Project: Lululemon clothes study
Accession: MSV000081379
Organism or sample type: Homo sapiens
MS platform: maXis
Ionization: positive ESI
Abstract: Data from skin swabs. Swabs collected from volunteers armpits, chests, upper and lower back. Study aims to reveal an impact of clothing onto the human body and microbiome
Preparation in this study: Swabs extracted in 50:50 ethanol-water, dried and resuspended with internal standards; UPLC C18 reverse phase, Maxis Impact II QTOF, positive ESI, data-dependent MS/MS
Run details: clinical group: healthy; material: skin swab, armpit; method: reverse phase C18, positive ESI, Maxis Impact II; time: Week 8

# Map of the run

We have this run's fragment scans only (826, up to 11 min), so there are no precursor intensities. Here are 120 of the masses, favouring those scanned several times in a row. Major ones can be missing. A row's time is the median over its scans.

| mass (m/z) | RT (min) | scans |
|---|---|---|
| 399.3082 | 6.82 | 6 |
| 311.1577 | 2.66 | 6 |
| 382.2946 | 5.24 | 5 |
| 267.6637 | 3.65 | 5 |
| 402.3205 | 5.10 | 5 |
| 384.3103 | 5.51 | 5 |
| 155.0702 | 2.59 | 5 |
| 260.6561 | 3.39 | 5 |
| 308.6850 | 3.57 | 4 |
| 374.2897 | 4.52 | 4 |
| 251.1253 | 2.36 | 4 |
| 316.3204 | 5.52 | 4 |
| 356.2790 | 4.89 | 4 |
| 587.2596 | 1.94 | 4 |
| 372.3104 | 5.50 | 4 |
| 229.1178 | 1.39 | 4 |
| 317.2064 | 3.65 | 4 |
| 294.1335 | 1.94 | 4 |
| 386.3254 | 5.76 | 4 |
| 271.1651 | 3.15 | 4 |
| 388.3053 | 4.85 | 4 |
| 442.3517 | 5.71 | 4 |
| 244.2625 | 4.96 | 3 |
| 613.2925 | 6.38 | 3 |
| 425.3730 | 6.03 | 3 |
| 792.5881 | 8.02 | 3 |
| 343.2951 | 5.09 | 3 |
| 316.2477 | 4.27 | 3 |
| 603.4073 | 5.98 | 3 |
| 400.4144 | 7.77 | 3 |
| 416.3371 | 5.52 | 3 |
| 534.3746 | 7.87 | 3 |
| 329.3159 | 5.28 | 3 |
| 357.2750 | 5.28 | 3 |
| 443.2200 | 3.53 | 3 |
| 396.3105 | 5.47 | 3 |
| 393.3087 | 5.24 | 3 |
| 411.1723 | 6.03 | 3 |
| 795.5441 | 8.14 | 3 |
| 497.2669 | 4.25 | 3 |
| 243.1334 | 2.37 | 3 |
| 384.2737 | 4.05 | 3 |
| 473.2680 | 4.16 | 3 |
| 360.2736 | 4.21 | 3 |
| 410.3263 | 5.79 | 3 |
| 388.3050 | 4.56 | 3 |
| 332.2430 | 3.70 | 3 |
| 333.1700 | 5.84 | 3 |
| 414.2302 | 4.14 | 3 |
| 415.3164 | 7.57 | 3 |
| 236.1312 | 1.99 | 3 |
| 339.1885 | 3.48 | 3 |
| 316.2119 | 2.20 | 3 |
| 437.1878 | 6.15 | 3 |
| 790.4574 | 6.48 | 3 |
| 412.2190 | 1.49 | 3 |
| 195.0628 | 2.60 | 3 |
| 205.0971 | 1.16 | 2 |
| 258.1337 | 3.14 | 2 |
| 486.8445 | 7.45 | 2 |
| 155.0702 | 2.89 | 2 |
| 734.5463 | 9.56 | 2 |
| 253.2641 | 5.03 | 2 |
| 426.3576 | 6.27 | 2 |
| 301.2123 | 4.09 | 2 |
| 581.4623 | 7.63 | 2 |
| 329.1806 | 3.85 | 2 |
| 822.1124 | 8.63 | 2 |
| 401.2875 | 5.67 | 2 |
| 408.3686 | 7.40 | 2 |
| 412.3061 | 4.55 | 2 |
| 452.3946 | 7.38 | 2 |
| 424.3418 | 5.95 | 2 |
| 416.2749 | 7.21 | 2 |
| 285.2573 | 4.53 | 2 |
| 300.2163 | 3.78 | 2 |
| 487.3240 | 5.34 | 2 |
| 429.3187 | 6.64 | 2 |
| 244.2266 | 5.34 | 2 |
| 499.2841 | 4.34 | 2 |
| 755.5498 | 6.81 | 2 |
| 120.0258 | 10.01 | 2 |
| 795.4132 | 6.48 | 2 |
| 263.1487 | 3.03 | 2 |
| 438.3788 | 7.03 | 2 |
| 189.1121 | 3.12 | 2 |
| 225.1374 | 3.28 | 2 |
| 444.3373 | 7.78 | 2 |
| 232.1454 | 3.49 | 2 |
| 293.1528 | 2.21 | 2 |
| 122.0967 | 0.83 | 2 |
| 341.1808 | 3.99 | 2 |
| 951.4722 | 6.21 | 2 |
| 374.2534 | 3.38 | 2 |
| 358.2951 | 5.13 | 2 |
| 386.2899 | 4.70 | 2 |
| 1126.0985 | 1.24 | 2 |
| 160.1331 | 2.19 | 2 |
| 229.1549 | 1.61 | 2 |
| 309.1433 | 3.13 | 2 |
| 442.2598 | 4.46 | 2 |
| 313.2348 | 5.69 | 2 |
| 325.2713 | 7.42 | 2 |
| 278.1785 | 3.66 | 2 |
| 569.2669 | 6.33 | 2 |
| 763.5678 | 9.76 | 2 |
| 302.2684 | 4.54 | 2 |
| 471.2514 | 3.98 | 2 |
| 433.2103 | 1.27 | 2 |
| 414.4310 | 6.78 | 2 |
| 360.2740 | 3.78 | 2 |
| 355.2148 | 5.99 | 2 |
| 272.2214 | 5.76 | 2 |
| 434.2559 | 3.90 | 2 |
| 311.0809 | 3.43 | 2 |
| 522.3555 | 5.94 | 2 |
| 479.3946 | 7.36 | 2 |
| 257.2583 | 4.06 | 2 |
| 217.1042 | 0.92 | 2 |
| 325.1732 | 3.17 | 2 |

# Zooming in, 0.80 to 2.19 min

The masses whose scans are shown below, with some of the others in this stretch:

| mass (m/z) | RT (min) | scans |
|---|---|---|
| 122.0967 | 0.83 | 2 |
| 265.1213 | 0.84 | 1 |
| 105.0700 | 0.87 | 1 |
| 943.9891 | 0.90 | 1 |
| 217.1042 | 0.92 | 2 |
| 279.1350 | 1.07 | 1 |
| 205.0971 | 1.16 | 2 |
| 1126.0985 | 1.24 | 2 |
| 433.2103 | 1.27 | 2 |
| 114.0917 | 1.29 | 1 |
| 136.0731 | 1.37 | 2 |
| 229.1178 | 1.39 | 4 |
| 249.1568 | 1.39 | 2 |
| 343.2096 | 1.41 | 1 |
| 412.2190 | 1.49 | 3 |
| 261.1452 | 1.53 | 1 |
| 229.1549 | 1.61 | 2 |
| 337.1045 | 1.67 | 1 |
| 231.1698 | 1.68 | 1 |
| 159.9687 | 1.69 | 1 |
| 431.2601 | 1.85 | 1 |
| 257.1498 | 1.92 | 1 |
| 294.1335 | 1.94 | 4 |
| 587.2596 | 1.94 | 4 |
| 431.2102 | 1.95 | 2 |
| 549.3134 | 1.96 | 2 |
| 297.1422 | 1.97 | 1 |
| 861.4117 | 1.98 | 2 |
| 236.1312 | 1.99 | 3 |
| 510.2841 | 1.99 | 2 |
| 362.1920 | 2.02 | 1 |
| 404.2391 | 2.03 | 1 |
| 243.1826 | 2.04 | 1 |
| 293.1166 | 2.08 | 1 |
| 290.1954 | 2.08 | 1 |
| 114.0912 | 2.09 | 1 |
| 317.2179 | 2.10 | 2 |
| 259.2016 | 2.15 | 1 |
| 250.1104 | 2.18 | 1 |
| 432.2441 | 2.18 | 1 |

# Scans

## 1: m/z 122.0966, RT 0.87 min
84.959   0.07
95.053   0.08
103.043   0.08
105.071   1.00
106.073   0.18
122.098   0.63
Ion formula C8H12N+; adduct and structure open. Estimated probability 0.92.

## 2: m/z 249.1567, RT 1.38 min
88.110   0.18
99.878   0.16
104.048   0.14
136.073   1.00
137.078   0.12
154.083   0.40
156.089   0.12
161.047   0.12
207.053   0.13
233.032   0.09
Ion formula C12H22N2NaO2+; adduct and structure open. This scan alone may not settle the call. Estimated probability 0.98.

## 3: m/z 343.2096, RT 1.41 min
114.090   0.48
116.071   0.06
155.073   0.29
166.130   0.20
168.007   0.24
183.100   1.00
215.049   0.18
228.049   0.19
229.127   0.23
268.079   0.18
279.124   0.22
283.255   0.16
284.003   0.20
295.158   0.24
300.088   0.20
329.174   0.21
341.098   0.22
Best ion formula, uncertain: C16H32NaO6+. This scan alone may not settle the call. Some main peaks are unassigned, so the spectrum may be mixed.

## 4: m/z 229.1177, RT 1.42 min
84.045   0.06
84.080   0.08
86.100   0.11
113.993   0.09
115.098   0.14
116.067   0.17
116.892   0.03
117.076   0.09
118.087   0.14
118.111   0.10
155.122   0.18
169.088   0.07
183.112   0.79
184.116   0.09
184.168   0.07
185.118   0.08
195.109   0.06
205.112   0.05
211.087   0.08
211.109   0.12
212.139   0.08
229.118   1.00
Precursor loses H2O to 211.109, CH2O2 to 183.112. Tentatively Pyroglutamylvaline, CC(C)C(NC(=O)C1CCC(=O)N1)C(=O)O or a related isomer (C10H16N2O4, [M+H]+). Estimated probability 0.57.

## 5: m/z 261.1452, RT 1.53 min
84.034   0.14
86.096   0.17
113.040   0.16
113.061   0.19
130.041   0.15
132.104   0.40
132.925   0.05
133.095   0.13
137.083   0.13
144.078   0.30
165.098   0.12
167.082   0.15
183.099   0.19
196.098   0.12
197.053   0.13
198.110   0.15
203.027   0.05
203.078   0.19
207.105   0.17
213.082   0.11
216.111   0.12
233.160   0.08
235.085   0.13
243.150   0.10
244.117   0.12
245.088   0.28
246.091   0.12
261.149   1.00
Precursor loses C6H6 to 183.099, C5H7NO3 to 132.104. Small ions: 113.061 C6H9O2+, 86.096 C5H12N+. Commonly read as 86.096 (leucine or isoleucine immonium), though other structures fit. Formula: undetermined. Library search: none.

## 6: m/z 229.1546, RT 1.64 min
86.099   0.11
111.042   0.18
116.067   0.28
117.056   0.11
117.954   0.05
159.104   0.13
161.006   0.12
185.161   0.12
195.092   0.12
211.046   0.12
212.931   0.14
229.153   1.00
Best ion formula, uncertain: C11H21N2O3+. This scan alone may not settle the call.

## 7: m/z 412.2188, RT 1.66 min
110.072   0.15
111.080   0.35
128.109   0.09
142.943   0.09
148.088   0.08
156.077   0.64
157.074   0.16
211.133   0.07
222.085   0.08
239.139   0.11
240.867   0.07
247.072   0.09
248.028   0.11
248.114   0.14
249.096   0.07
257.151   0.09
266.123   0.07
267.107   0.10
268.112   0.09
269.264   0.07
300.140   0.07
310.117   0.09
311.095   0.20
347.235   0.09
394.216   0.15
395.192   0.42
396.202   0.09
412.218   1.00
Precursor loses NH3 to 395.192. Formula: undetermined. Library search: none.

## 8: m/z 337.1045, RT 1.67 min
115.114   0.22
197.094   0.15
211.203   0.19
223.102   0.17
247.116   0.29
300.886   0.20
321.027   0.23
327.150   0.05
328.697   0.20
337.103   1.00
Best ion formula, uncertain: C18H18NaO5+. This ion alone may not settle the call.

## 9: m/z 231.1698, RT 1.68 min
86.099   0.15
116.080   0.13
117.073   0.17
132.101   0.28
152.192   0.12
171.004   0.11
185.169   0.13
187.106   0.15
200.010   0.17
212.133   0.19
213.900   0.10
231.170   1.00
Best ion formula, uncertain: C11H23N2O3+.

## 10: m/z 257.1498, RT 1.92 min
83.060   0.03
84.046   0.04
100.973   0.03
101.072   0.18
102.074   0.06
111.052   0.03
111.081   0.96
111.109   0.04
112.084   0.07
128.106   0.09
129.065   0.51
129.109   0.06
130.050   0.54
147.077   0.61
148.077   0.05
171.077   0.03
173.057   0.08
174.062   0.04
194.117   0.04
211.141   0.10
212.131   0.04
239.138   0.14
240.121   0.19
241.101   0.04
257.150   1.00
Precursor loses H2O to 239.138. Assigned ions: 147.077 C5H11N2O3+, 111.081 C7H11O+. Ion C12H21N2O4+, likely [M+H]+ of C12H20N2O4; structure open. Estimated probability 0.71. Likely class: Carboxylic acids and derivatives.
Ranked candidates for C12H20N2O4 [M+H]+: N(2)-[(2E)-3-methylhex-2-enoyl]-glutamine, CCCC(C)=CC(=O)NC(CCC(N)=O)C(=O)O 0.17 | 5-amino-2-(hept-2-enoylamino)-5-oxopentanoic acid, CCCCC=CC(=O)NC(CCC(N)=O)C(=O)O (in silico) 0.06 | other 0.77

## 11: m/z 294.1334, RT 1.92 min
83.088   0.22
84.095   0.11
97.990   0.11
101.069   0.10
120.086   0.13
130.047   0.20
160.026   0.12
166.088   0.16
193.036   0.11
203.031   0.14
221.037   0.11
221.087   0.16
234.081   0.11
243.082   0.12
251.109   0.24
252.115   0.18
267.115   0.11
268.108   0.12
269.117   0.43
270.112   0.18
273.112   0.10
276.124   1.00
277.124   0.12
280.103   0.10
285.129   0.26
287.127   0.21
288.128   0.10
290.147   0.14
Precursor loses H2O to 276.124. Fragments: 276.124 C15H18NO4+, 166.088 C9H12NO2+, 160.026 C5H6NO5+. Best ion formula, uncertain: C15H20NO5+. Some main peaks are unassigned, so the spectrum may be mixed.

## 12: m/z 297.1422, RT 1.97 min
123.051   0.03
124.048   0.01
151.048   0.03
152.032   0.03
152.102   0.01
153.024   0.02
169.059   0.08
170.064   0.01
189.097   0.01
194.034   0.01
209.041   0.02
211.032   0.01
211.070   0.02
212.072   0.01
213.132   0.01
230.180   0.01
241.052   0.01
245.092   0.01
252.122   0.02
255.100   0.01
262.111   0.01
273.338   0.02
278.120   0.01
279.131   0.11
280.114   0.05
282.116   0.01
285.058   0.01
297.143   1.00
Precursor loses NH3 to 280.114, H2O to 279.131, CH3NO to 252.122. Best ion formula, uncertain: C12H22N2NaO5+. This scan alone may not settle the call. Estimated probability 0.79.

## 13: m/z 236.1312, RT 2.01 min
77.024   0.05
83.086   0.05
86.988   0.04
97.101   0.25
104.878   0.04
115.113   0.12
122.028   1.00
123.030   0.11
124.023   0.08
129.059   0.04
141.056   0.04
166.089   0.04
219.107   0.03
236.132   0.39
Ion C10H22NO3S+, likely [M+H]+ of C10H21NO3S; structure open. Estimated probability 0.96. Likely class: Carboxylic acids and derivatives.
Ranked candidates for C10H21NO3S [M+H]+: S-(1-hydroxy-3-methylhexan-3-yl)-cysteine, CCCC(C)(CCO)SCC(N)C(=O)O 0.41 | other 0.59

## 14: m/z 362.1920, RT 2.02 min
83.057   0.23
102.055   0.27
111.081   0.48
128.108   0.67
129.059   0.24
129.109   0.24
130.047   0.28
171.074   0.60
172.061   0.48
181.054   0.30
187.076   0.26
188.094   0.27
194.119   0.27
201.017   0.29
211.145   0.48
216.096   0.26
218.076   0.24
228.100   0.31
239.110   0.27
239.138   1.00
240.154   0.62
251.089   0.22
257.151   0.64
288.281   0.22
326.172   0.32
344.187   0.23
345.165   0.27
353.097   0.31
Precursor loses NH3 to 345.165, 2 H2O to 326.172. Small ions: 102.055 C4H8NO2+. Formula: undetermined. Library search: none.

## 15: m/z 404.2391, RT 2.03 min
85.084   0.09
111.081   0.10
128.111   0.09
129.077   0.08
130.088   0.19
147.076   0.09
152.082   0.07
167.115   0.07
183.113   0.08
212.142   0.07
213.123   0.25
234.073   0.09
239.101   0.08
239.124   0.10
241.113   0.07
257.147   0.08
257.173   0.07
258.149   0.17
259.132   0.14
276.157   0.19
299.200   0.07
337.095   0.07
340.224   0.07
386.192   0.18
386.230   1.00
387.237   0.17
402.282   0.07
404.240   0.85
Precursor loses H2O to 386.230. Formula candidates: C18H34N3O7+ 0.53. If right, neutral C18H33N3O7, [M+H]+. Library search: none.

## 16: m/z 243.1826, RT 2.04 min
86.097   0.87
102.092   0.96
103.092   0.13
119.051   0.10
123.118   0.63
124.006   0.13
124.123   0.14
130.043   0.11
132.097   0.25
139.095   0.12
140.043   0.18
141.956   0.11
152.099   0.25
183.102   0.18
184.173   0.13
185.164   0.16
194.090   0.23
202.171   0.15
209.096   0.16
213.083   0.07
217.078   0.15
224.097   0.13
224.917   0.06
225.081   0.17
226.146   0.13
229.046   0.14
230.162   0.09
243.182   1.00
Small ions: 123.118 C9H15+, 86.097 C5H12N+. Commonly read as 86.097 (leucine or isoleucine immonium), though other structures fit. Formula: undetermined. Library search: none.

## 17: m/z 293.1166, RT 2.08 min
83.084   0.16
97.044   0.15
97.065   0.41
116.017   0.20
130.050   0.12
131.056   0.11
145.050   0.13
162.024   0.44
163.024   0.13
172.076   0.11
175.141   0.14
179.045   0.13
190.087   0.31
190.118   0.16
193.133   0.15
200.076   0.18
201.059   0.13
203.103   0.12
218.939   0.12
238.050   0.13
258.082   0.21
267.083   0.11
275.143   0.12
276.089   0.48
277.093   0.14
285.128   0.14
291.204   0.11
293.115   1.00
Precursor loses NH3 to 276.089, H2O + NH3 to 258.082. Small ions: 83.084 C6H11+. Formula candidates: C11H21N2O5S+ 0.36. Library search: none.

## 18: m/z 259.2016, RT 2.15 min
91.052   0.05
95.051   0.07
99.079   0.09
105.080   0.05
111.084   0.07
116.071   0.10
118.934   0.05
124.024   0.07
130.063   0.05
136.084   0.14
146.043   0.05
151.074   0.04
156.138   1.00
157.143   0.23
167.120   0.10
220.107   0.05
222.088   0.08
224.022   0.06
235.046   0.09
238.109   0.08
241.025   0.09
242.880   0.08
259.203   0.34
Ion C13H27N2O3+, likely [M+H]+ of C13H26N2O3; structure open. This scan alone may not settle the call. Estimated probability 0.75.

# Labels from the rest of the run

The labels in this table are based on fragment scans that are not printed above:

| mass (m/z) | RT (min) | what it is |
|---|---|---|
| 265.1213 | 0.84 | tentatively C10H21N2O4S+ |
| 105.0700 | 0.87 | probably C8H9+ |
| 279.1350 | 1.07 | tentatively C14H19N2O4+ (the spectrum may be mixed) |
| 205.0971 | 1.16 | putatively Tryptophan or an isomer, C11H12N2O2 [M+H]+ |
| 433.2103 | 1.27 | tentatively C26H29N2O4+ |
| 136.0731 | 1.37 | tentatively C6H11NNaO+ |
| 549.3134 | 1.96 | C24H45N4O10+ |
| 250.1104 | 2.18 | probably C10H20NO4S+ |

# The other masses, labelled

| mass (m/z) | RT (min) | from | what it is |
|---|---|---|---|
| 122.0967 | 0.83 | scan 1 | C8H12N+ |
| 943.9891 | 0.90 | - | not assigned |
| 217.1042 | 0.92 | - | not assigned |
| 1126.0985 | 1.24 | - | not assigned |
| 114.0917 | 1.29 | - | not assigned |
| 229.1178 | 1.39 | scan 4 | tentatively Pyroglutamylvaline or an isomer, C10H16N2O4 [M+H]+ |
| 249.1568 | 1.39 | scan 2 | probably C12H22N2NaO2+ |
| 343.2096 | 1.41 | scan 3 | tentatively C16H32NaO6+ (the spectrum may be mixed) |
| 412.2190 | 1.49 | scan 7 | not assigned |
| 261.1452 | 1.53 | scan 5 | not assigned |
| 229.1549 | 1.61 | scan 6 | tentatively C11H21N2O3+ |
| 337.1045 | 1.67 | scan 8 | tentatively C18H18NaO5+ |
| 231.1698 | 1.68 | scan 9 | tentatively C11H23N2O3+ |
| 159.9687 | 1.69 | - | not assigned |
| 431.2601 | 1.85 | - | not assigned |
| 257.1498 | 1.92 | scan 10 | probably C12H20N2O4 [M+H]+ |
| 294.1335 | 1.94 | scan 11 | tentatively C15H20NO5+ (the spectrum may be mixed) |
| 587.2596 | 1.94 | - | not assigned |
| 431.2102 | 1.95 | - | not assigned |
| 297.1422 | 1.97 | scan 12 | tentatively C12H22N2NaO5+ |
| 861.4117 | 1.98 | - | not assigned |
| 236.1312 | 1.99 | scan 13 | probably C10H21NO3S [M+H]+ |
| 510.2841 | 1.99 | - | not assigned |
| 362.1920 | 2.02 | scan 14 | not assigned |
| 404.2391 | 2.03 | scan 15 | not assigned |
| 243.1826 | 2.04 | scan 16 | not assigned |
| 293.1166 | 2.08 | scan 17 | not assigned |
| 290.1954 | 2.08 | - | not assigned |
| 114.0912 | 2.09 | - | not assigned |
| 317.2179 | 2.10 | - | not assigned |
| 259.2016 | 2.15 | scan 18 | probably C13H26N2O3 [M+H]+ |
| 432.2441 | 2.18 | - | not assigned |